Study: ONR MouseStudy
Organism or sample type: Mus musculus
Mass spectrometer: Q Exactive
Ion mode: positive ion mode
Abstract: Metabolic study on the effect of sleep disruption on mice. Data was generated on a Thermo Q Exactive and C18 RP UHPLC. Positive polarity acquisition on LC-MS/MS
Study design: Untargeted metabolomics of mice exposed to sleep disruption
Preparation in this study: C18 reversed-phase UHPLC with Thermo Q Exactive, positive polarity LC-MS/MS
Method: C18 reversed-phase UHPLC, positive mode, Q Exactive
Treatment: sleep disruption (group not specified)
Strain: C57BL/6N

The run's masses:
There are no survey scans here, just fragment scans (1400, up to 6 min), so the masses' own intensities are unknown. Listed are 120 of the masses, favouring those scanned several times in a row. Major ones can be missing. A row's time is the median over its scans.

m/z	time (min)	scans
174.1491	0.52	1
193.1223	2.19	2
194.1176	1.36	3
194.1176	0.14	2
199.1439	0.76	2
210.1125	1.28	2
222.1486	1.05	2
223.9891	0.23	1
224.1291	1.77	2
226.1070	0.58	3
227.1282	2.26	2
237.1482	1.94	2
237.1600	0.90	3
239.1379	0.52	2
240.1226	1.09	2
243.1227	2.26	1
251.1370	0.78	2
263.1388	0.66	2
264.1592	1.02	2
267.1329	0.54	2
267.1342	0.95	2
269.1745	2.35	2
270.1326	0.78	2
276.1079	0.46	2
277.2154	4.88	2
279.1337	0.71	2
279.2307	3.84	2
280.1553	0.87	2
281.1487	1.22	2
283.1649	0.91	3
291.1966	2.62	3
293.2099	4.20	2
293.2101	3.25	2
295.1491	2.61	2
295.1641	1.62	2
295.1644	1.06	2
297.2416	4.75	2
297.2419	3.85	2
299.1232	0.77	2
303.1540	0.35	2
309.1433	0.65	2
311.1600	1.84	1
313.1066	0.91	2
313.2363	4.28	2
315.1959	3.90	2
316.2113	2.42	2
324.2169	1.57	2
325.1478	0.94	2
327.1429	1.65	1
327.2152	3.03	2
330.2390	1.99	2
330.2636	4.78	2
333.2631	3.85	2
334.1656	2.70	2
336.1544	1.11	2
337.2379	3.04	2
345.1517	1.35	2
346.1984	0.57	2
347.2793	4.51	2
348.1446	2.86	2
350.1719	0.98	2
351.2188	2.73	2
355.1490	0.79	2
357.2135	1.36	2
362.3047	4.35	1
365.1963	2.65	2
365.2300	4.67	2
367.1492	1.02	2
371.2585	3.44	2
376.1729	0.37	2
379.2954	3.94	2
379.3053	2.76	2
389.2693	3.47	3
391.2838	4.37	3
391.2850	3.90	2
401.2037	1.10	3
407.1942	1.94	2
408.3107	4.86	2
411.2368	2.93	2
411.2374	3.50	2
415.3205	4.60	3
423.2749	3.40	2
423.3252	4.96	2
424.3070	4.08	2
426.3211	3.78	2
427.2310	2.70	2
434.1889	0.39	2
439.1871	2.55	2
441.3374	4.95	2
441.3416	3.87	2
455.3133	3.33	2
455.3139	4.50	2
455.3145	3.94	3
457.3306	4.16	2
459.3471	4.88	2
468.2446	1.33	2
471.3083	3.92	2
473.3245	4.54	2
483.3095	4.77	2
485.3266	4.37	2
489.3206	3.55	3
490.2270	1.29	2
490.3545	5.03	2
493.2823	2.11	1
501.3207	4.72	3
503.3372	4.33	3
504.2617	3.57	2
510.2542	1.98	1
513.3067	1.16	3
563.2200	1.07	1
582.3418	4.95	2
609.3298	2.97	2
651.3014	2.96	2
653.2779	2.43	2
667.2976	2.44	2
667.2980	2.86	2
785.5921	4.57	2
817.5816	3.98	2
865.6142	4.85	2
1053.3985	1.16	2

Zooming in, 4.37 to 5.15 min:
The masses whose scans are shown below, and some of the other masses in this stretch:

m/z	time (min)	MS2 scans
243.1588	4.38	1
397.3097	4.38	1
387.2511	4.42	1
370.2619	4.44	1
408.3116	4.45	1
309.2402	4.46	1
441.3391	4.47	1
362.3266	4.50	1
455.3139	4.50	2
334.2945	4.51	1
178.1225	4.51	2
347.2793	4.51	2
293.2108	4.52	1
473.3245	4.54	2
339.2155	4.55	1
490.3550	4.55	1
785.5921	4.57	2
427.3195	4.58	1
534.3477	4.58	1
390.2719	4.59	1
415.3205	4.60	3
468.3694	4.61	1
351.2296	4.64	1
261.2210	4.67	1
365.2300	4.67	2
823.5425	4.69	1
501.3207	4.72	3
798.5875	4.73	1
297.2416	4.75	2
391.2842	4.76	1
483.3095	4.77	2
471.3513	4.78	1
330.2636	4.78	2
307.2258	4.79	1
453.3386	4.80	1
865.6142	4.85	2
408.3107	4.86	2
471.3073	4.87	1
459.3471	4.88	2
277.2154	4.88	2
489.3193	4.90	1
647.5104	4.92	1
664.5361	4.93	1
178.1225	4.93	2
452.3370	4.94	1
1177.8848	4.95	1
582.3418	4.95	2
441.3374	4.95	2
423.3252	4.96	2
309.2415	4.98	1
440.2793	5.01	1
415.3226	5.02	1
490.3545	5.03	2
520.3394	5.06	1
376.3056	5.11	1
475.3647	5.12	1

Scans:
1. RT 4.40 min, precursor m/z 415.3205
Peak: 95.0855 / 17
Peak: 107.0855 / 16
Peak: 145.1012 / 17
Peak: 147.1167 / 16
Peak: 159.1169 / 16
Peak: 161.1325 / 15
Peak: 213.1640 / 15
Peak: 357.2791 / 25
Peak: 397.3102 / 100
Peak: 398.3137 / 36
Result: [M+H-2H2O]+ of C27H46O5; a weak lead is trihydroxycholestanoic acid, CC(CCCC(C)C1CCC2C3C(O)CC4CC(O)CCC4(C)C3CC(O)C12C)C(=O)O or something close to it. Confidence 0.64. Class: Steroids and steroid derivatives.
Possible structures for C27H46O5 [M+H-2H2O]+ (probability):
- trihydroxycholestanoic acid, CC(CCCC(C)C1CCC2C3C(O)CC4CC(O)CCC4(C)C3CC(O)C12C)C(=O)O, p=16%
- CCC1C(O)C2C(CC(O)C3(C)C(C(C)CC(C)C(=O)O)CCC23)C2(C)CCC(O)CC12, p=3%
- something else, p=81%
Peak formulas, by exact mass:
- 95.0855 C7H11+
- 107.0855 C8H11+
- 145.1012 C11H13+
- 147.1167 C11H15+
- 159.1169 C12H15+
- 161.1325 C12H17+
- 213.1640 C16H21+
- 357.2791 C24H37O2+ loss of C3H6O
- 397.3102 C27H41O2+ loss of H2O

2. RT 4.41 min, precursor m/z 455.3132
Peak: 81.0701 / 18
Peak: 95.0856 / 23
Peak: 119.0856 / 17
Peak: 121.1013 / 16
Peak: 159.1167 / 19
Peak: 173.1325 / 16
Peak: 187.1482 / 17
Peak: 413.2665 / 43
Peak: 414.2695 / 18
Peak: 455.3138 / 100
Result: The ion is C29H43O4+. A better scan would help confirm this. Confidence 0.95.
Peak formulas, by exact mass:
- 81.0701 C6H9+
- 95.0856 C7H11+
- 119.0856 C9H11+
- 159.1167 C12H15+
- 173.1325 C13H17+
- 187.1482 C14H19+
- 413.2665 C26H37O4+ loss of C3H6
- 455.3138 C29H43O4+ (precursor)

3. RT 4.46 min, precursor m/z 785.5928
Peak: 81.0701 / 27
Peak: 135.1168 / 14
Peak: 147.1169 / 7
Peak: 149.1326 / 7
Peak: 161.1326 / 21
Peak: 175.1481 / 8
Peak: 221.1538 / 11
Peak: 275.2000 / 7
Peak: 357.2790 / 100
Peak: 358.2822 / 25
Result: The ion is C48H81O8+. Confidence 1.00. Class: Steroids and steroid derivatives.
Peak formulas, by exact mass:
- 81.0701 C6H9+
- 135.1168 C10H15+
- 147.1169 C11H15+
- 149.1326 C11H17+
- 161.1326 C12H17+
- 175.1481 C13H19+
- 221.1538 C14H21O2+
- 275.2000 C18H27O2+
- 357.2790 C24H37O2+

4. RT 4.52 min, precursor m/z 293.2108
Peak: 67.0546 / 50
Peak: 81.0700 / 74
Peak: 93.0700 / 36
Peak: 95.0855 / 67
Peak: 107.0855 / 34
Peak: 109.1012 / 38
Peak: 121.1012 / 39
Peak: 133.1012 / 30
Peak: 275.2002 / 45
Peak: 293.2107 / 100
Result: The ion is C18H29O3+. Confidence 1.00. Class: Fatty Acyls.
Peak formulas, by exact mass:
- 67.0546 C5H7+
- 81.0700 C6H9+
- 93.0700 C7H9+
- 95.0855 C7H11+
- 107.0855 C8H11+
- 109.1012 C8H13+
- 275.2002 C18H27O2+ loss of H2O
- 293.2107 C18H29O3+ (precursor)

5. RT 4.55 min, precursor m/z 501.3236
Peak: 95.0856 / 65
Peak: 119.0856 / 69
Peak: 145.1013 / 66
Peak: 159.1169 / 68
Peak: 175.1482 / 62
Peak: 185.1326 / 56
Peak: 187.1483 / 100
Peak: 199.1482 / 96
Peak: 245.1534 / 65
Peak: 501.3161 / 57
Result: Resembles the [M+H]+ spectrum of ilexgeninA (CC1CCC2(C(=O)O)CCC3(C)C(=CCC4C5(C)CCC(O)C(C)(C(=O)O)C5CCC43C)C2C1(C)O, m/z 503.3367); the precursor differs by -H2. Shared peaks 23, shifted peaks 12. Likely C30H44O6, observed as [M+H]+. Reads as two fewer hydrogens (one more ring or double bond). The scaffold is a hypothesis.
Peak formulas, by exact mass:
- 95.0856 C7H11+
- 119.0856 C9H11+
- 145.1013 C11H13+
- 159.1169 C12H15+
- 175.1482 C13H19+
- 185.1326 C14H17+
- 187.1483 C14H19+
- 199.1482 C15H19+
- 245.1534 C16H21O2+
- 501.3161 C30H45O6+ (precursor)

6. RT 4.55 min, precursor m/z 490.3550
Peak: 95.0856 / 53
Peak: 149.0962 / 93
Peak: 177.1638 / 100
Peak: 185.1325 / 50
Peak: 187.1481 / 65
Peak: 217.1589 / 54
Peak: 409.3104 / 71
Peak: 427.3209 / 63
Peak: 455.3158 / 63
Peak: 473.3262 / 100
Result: C29H48NO5+; most likely C29H44O5 as [M+NH4]+. No structure assigned. Confidence 0.96.
Peak formulas, by exact mass:
- 95.0856 C7H11+
- 149.0962 C10H13O+
- 177.1638 C13H21+
- 185.1325 C14H17+
- 187.1481 C14H19+
- 217.1589 C15H21O+
- 409.3104 C28H41O2+
- 427.3209 C28H43O3+ loss of CH5NO2
- 455.3158 C29H43O4+ loss of H2O + NH3
- 473.3262 C29H45O5+ loss of NH3

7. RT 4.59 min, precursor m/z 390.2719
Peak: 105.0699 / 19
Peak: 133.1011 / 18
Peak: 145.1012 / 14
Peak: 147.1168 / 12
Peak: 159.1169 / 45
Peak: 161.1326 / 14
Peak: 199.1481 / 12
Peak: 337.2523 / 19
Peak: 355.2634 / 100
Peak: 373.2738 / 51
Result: Tentative composition C24H37O4+. The selected precursor is its M+1 isotope peak. Confidence 0.73.

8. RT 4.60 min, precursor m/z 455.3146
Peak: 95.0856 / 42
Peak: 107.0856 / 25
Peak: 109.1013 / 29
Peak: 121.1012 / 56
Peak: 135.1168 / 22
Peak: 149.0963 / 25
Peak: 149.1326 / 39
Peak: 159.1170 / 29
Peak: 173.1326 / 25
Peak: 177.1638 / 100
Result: The ion is C29H43O4+. Confidence 1.00.
Peak formulas, by exact mass:
- 95.0856 C7H11+
- 107.0856 C8H11+
- 109.1013 C8H13+
- 135.1168 C10H15+
- 149.0963 C10H13O+
- 149.1326 C11H17+
- 159.1170 C12H15+
- 173.1326 C13H17+
- 177.1638 C13H21+

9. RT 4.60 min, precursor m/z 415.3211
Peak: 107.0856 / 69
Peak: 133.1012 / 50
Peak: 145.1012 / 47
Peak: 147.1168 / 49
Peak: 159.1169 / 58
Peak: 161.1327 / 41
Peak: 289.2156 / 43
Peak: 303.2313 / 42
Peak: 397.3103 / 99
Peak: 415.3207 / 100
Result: The ion is C27H43O3+. Confidence 1.00. Class: Steroids and steroid derivatives.
Peak formulas, by exact mass:
- 107.0856 C8H11+
- 145.1012 C11H13+
- 147.1168 C11H15+
- 159.1169 C12H15+
- 161.1327 C12H17+
- 289.2156 C19H29O2+
- 303.2313 C20H31O2+
- 397.3103 C27H41O2+ loss of H2O
- 415.3207 C27H43O3+ (precursor)

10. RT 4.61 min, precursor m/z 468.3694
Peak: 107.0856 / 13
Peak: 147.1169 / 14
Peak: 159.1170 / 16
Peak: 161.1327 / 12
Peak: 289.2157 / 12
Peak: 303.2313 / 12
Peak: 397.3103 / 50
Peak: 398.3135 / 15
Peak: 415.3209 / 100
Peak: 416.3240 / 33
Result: This mass peaks at the same time as that of scan 1, and together they fit one molecule, C27H46O5, as [M+H-2H2O]+ there and [M+NH4]+ here. Likely trihydroxycholestanoic acid, CC(CCCC(C)C1CCC2C3C(O)CC4CC(O)CCC4(C)C3CC(O)C12C)C(=O)O (C27H46O5, [M+NH4]+). Confidence 0.76. Class: Steroids and steroid derivatives.
Possible structures for C27H46O5 [M+NH4]+ (probability):
- trihydroxycholestanoic acid, CC(CCCC(C)C1CCC2C3C(O)CC4CC(O)CCC4(C)C3CC(O)C12C)C(=O)O, p=76%
- CC(CCCC(C)C1CC(O)C2C3C(O)CC4CC(O)CCC4(C)C3CCC12C)C(=O)O, p=3%
- something else, p=21%
Peak formulas, by exact mass:
- 107.0856 C8H11+
- 147.1169 C11H15+
- 159.1170 C12H15+
- 161.1327 C12H17+
- 397.3103 C27H41O2+
- 415.3209 C27H43O3+ loss of 2 H2O + NH3

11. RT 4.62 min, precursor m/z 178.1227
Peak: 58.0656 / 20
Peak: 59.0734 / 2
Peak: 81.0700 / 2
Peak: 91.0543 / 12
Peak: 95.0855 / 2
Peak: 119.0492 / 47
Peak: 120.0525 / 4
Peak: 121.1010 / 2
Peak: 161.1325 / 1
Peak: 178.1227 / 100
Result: The ion is C11H16NO+. Confidence 1.00. Class: Benzene and substituted derivatives.
Possible structures for C11H16NO [M]+ (probability):
- (3-formylphenyl)methyl-trimethylazanium, C[N+](C)(C)Cc1cccc(C=O)c1, p=34%
- (2-formylphenyl)methyl-trimethylazanium, C[N+](C)(C)Cc1ccccc1C=O, p=27%
- trimethyl(phenacyl)azanium, C[N+](C)(C)CC(=O)c1ccccc1, p=16%
- (4-formylphenyl)methyl-trimethylazanium, C[N+](C)(C)Cc1ccc(C=O)cc1, p=4%
- something else, p=19%
Peak formulas, by exact mass:
- 58.0656 C3H8N+
- 91.0543 C7H7+ loss of C4H9NO
- 95.0855 C7H11+ loss of C4H5NO
- 119.0492 C8H7O+ loss of C3H9N
- 178.1227 C11H16NO+ (precursor)

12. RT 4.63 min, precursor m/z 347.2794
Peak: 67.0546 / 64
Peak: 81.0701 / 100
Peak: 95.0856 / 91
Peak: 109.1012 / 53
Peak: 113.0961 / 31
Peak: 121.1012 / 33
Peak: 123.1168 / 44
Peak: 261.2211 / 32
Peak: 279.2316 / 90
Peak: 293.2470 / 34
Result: C19H39O5+; most likely C19H38O5 as [M+H]+. No structure assigned. Confidence 0.98. Class: Fatty Acyls.
Peak formulas, by exact mass:
- 67.0546 C5H7+
- 81.0701 C6H9+
- 95.0856 C7H11+
- 109.1012 C8H13+
- 113.0961 C7H13O+
- 123.1168 C9H15+
- 261.2211 C18H29O+
- 279.2316 C18H31O2+
- 293.2470 C19H33O2+ loss of 3 H2O

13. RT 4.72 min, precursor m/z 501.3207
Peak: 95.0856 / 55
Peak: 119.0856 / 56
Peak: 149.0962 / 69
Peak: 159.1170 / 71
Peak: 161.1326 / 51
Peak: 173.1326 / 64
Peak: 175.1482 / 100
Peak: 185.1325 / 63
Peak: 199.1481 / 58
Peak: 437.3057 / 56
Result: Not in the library, but it fragments like ilexgeninA (CC1CCC2(C(=O)O)CCC3(C)C(=CCC4C5(C)CCC(O)C(C)(C(=O)O)C5CCC43C)C2C1(C)O) offset by -2.0157 = -H2. 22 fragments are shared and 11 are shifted. Ion C30H45O6+, neutral C30H44O6. Treat the relationship as a lead only.
Peak formulas, by exact mass:
- 95.0856 C7H11+
- 119.0856 C9H11+
- 159.1170 C12H15+
- 161.1326 C12H17+
- 173.1326 C13H17+
- 175.1482 C13H19+
- 185.1325 C14H17+
- 199.1481 C15H19+
- 437.3057 C29H41O3+ loss of CH2O2 + H2O

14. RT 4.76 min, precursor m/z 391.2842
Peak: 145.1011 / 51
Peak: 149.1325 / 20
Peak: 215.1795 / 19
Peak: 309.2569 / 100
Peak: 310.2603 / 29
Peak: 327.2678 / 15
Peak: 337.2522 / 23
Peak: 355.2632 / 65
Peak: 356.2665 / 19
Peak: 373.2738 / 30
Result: Putatively 12-Ketolithocholic acid (C24H38O4, [M+H]+): CC(CCC(=O)O)C1CCC2C3CCC4CC(O)CCC4(C)C3CC(=O)C12C. Belongs to Lipids and lipid-like molecules > Steroids and steroid derivatives.
Peak formulas, by exact mass:
- 145.1011 C11H13+
- 149.1325 C11H17+
- 215.1795 C16H23+
- 309.2569 C23H33+
- 327.2678 C23H35O+ loss of CH2O2 + H2O
- 337.2522 C24H33O+ loss of 3 H2O
- 355.2632 C24H35O2+ loss of 2 H2O
- 373.2738 C24H37O3+ loss of H2O

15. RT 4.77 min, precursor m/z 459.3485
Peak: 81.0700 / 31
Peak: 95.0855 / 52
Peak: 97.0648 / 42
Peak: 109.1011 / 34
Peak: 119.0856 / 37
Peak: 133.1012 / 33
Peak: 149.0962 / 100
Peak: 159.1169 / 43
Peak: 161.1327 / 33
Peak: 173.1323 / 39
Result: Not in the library, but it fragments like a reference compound (CC(C(O)C=CC(C)(C)O)C1CCC2(C)C3C(=O)C=C4C(CCC(O)C4(C)C)C3(C)CCC12C) offset by -14.0157 = -CH2. (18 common, 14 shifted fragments) Ion C29H47O4+, neutral C29H46O4. The formula is firmer than the structure.
Peak formulas, by exact mass:
- 81.0700 C6H9+
- 95.0855 C7H11+
- 97.0648 C6H9O+
- 109.1011 C8H13+
- 119.0856 C9H11+
- 149.0962 C10H13O+
- 159.1169 C12H15+
- 161.1327 C12H17+
- 173.1323 C13H17+

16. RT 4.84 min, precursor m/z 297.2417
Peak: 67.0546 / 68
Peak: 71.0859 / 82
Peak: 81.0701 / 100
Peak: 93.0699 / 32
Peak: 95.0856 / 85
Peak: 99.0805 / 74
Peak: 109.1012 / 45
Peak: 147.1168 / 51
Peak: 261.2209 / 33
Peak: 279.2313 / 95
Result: The ion is C18H33O3+. Confidence 1.00.
Peak formulas, by exact mass:
- 67.0546 C5H7+
- 71.0859 C5H11+
- 81.0701 C6H9+
- 93.0699 C7H9+
- 95.0856 C7H11+
- 99.0805 C6H11O+
- 109.1012 C8H13+
- 147.1168 C11H15+
- 261.2209 C18H29O+ loss of 2 H2O
- 279.2313 C18H31O2+ loss of H2O

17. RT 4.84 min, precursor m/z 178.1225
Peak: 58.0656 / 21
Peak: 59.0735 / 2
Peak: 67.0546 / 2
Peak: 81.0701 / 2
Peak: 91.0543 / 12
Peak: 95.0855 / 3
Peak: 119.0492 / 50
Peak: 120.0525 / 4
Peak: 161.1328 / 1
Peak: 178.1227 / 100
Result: The ion is C11H16NO+. Confidence 1.00. Class: Benzene and substituted derivatives.
Possible structures for C11H16NO [M]+ (probability):
- (3-formylphenyl)methyl-trimethylazanium, C[N+](C)(C)Cc1cccc(C=O)c1, p=34%
- (2-formylphenyl)methyl-trimethylazanium, C[N+](C)(C)Cc1ccccc1C=O, p=27%
- trimethyl(phenacyl)azanium, C[N+](C)(C)CC(=O)c1ccccc1, p=16%
- (4-formylphenyl)methyl-trimethylazanium, C[N+](C)(C)Cc1ccc(C=O)cc1, p=4%
- something else, p=19%
Peak formulas, by exact mass:
- 58.0656 C3H8N+
- 81.0701 C6H9+ loss of C5H7NO
- 91.0543 C7H7+ loss of C4H9NO
- 95.0855 C7H11+ loss of C4H5NO
- 119.0492 C8H7O+ loss of C3H9N
- 178.1227 C11H16NO+ (precursor)

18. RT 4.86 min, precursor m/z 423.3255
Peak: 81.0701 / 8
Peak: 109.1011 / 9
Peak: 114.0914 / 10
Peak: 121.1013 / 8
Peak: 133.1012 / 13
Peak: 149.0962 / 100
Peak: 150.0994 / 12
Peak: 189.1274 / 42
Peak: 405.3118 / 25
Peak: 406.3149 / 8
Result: The ion is C29H43O2+. Confidence 0.99. Class: Prenol lipids.
Peak formulas, by exact mass:
- 81.0701 C6H9+
- 109.1011 C8H13+
- 149.0962 C10H13O+
- 189.1274 C13H17O+

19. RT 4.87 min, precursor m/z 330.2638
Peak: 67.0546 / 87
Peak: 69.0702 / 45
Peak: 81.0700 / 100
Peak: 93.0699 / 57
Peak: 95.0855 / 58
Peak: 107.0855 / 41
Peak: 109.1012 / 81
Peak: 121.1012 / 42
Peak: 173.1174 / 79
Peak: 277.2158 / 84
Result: C18H36NO4+; most likely C18H32O4 as [M+NH4]+. No structure assigned. Confidence 0.99.
Peak formulas, by exact mass:
- 67.0546 C5H7+
- 69.0702 C5H9+
- 81.0700 C6H9+
- 93.0699 C7H9+
- 95.0855 C7H11+
- 107.0855 C8H11+
- 109.1012 C8H13+
- 173.1174 C9H17O3+
- 277.2158 C18H29O2+ loss of 2 H2O + NH3

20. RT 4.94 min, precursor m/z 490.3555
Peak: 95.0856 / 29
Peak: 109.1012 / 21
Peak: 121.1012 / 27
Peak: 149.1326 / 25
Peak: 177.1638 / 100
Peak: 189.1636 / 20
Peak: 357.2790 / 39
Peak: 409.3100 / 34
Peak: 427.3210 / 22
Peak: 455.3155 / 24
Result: C29H48NO5+; most likely C29H44O5 as [M+NH4]+. No structure assigned. Confidence 0.99.
Peak formulas, by exact mass:
- 95.0856 C7H11+
- 109.1012 C8H13+
- 149.1326 C11H17+
- 177.1638 C13H21+
- 189.1636 C14H21+
- 357.2790 C24H37O2+
- 409.3100 C28H41O2+
- 427.3210 C28H43O3+ loss of CH5NO2
- 455.3155 C29H43O4+ loss of H2O + NH3

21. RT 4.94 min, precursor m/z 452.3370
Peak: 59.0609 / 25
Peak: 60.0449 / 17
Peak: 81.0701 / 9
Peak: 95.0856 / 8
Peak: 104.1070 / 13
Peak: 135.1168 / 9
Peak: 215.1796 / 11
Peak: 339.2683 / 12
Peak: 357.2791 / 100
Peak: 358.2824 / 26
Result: C26H46NO5+; most likely C26H42O5 as [M+NH4]+. No structure assigned. Confidence 0.91. Class: Steroids and steroid derivatives.
Possible structures for C26H42O5 [M+NH4]+ (probability):
- CC(=O)OC1CCC2(C)C(CCC3C2CC(O)C2(C)C(C(C)CCC(=O)O)CCC32)C1, p=25%
- CC(=O)OC1CCC2(C)C(C1)CC(O)C1C2CCC2(C)C(C(C)CCC(=O)O)CCC12, p=13%
- CC(=O)OC1CC2CC(O)CCC2(C)C2CCC3(C)C(C(C)CCC(=O)O)CCC3C12, p=13%
- CC(=O)OC1CC2C(CCC3CC(O)CCC32C)C2CCC(C(C)CCC(=O)O)C12C, p=7%
- something else, p=42%
Peak formulas, by exact mass:
- 81.0701 C6H9+
- 95.0856 C7H11+
- 135.1168 C10H15+
- 215.1796 C16H23+
- 339.2683 C24H35O+
- 357.2791 C24H37O2+

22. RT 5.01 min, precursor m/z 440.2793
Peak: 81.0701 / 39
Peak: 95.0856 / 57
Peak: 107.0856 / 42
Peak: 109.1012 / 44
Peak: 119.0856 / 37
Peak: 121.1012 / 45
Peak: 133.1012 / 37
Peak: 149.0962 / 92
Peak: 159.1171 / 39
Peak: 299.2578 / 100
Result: Tentative composition C27H38NO4+. Confidence 0.53.
Peak formulas, by exact mass:
- 81.0701 C6H9+
- 95.0856 C7H11+
- 107.0856 C8H11+
- 109.1012 C8H13+
- 119.0856 C9H11+
- 149.0962 C10H13O+
- 159.1171 C12H15+

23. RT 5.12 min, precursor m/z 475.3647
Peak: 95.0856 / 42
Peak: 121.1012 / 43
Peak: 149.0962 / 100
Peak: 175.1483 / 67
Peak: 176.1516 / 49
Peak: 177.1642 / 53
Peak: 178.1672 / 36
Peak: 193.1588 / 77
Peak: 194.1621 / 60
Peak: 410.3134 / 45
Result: C29H48NO4+; most likely C29H44O4 as [M+NH4]+. No structure assigned. The selected precursor is its M+1 isotope peak. Confidence 0.85.

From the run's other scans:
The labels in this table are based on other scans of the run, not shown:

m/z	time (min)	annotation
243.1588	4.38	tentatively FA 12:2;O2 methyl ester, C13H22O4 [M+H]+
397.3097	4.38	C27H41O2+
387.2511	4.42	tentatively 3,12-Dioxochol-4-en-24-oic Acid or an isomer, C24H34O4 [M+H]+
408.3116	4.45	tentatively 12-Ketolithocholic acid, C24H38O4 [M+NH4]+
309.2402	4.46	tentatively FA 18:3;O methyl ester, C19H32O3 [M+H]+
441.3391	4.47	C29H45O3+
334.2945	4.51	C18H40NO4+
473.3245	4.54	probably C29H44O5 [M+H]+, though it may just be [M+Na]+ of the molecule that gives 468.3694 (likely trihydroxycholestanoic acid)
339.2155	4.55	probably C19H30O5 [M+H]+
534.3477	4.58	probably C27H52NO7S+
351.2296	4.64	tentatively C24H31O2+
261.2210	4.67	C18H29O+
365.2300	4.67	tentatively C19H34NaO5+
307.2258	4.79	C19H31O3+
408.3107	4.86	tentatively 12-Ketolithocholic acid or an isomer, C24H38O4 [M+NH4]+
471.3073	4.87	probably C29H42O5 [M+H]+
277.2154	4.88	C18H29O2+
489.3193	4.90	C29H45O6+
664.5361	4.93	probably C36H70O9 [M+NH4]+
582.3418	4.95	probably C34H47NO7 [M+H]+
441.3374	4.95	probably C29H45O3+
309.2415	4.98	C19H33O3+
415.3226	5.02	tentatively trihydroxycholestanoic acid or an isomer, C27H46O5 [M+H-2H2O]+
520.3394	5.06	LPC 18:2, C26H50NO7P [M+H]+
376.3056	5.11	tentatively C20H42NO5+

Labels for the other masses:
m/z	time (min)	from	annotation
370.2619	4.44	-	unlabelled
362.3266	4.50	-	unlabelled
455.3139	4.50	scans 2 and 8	probably C29H43O4+
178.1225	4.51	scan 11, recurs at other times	C11H16NO+ (perhaps background, or a peak's tail)
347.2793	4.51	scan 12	probably C19H38O5 [M+H]+
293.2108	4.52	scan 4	C18H29O3+
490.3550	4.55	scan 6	probably C29H44O5 [M+NH4]+
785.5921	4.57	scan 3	C48H81O8+
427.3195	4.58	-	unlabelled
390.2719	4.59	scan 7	perhaps an isotope peak of C24H37O4+
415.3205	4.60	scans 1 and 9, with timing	probably [M+H-2H2O]+ of the molecule that gives 468.3694 (likely trihydroxycholestanoic acid)
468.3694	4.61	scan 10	likely trihydroxycholestanoic acid, C27H46O5 [M+NH4]+
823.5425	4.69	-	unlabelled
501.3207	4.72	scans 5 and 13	probably C30H44O6 [M+H]+
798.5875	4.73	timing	probably [2M+NH4]+ of the molecule that gives 391.2842 (putatively 12-Ketolithocholic acid)
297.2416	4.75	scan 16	C18H33O3+
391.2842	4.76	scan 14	putatively 12-Ketolithocholic acid, C24H38O4 [M+H]+
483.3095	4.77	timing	probably [M+H-H2O]+ of the molecule that gives 501.3207 (C30H44O6)
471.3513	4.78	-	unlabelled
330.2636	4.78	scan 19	probably C18H32O4 [M+NH4]+
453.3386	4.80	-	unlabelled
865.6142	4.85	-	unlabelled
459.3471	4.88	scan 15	C29H47O4+
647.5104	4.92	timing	probably [M+H]+ of the molecule that gives 664.5361 (C36H70O9)
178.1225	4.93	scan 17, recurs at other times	C11H16NO+ (perhaps background, or a peak's tail)
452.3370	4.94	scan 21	probably C26H42O5 [M+NH4]+
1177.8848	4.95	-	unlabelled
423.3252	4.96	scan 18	C29H43O2+
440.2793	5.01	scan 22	tentatively C27H38NO4+
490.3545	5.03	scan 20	probably C29H44O5 [M+NH4]+
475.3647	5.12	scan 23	perhaps an isotope peak of C29H48NO4+

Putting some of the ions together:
- At 4.61 min, 2 masses probably come from one molecule, likely trihydroxycholestanoic acid (C27H46O5): 468.3694 [M+NH4]+ and 415.3205 [M+H-2H2O]+.
- At 4.72 min, 2 masses probably come from one molecule, C30H44O6: 501.3207 [M+H]+ and 483.3095 [M+H-H2O]+.
- At 4.76 min, 2 masses probably come from one molecule, putatively 12-Ketolithocholic acid (C24H38O4): 391.2842 [M+H]+ and 798.5875 [2M+NH4]+.
- At 4.93 min, 2 masses probably come from one molecule, C36H70O9: 664.5361 [M+NH4]+ and 647.5104 [M+H]+.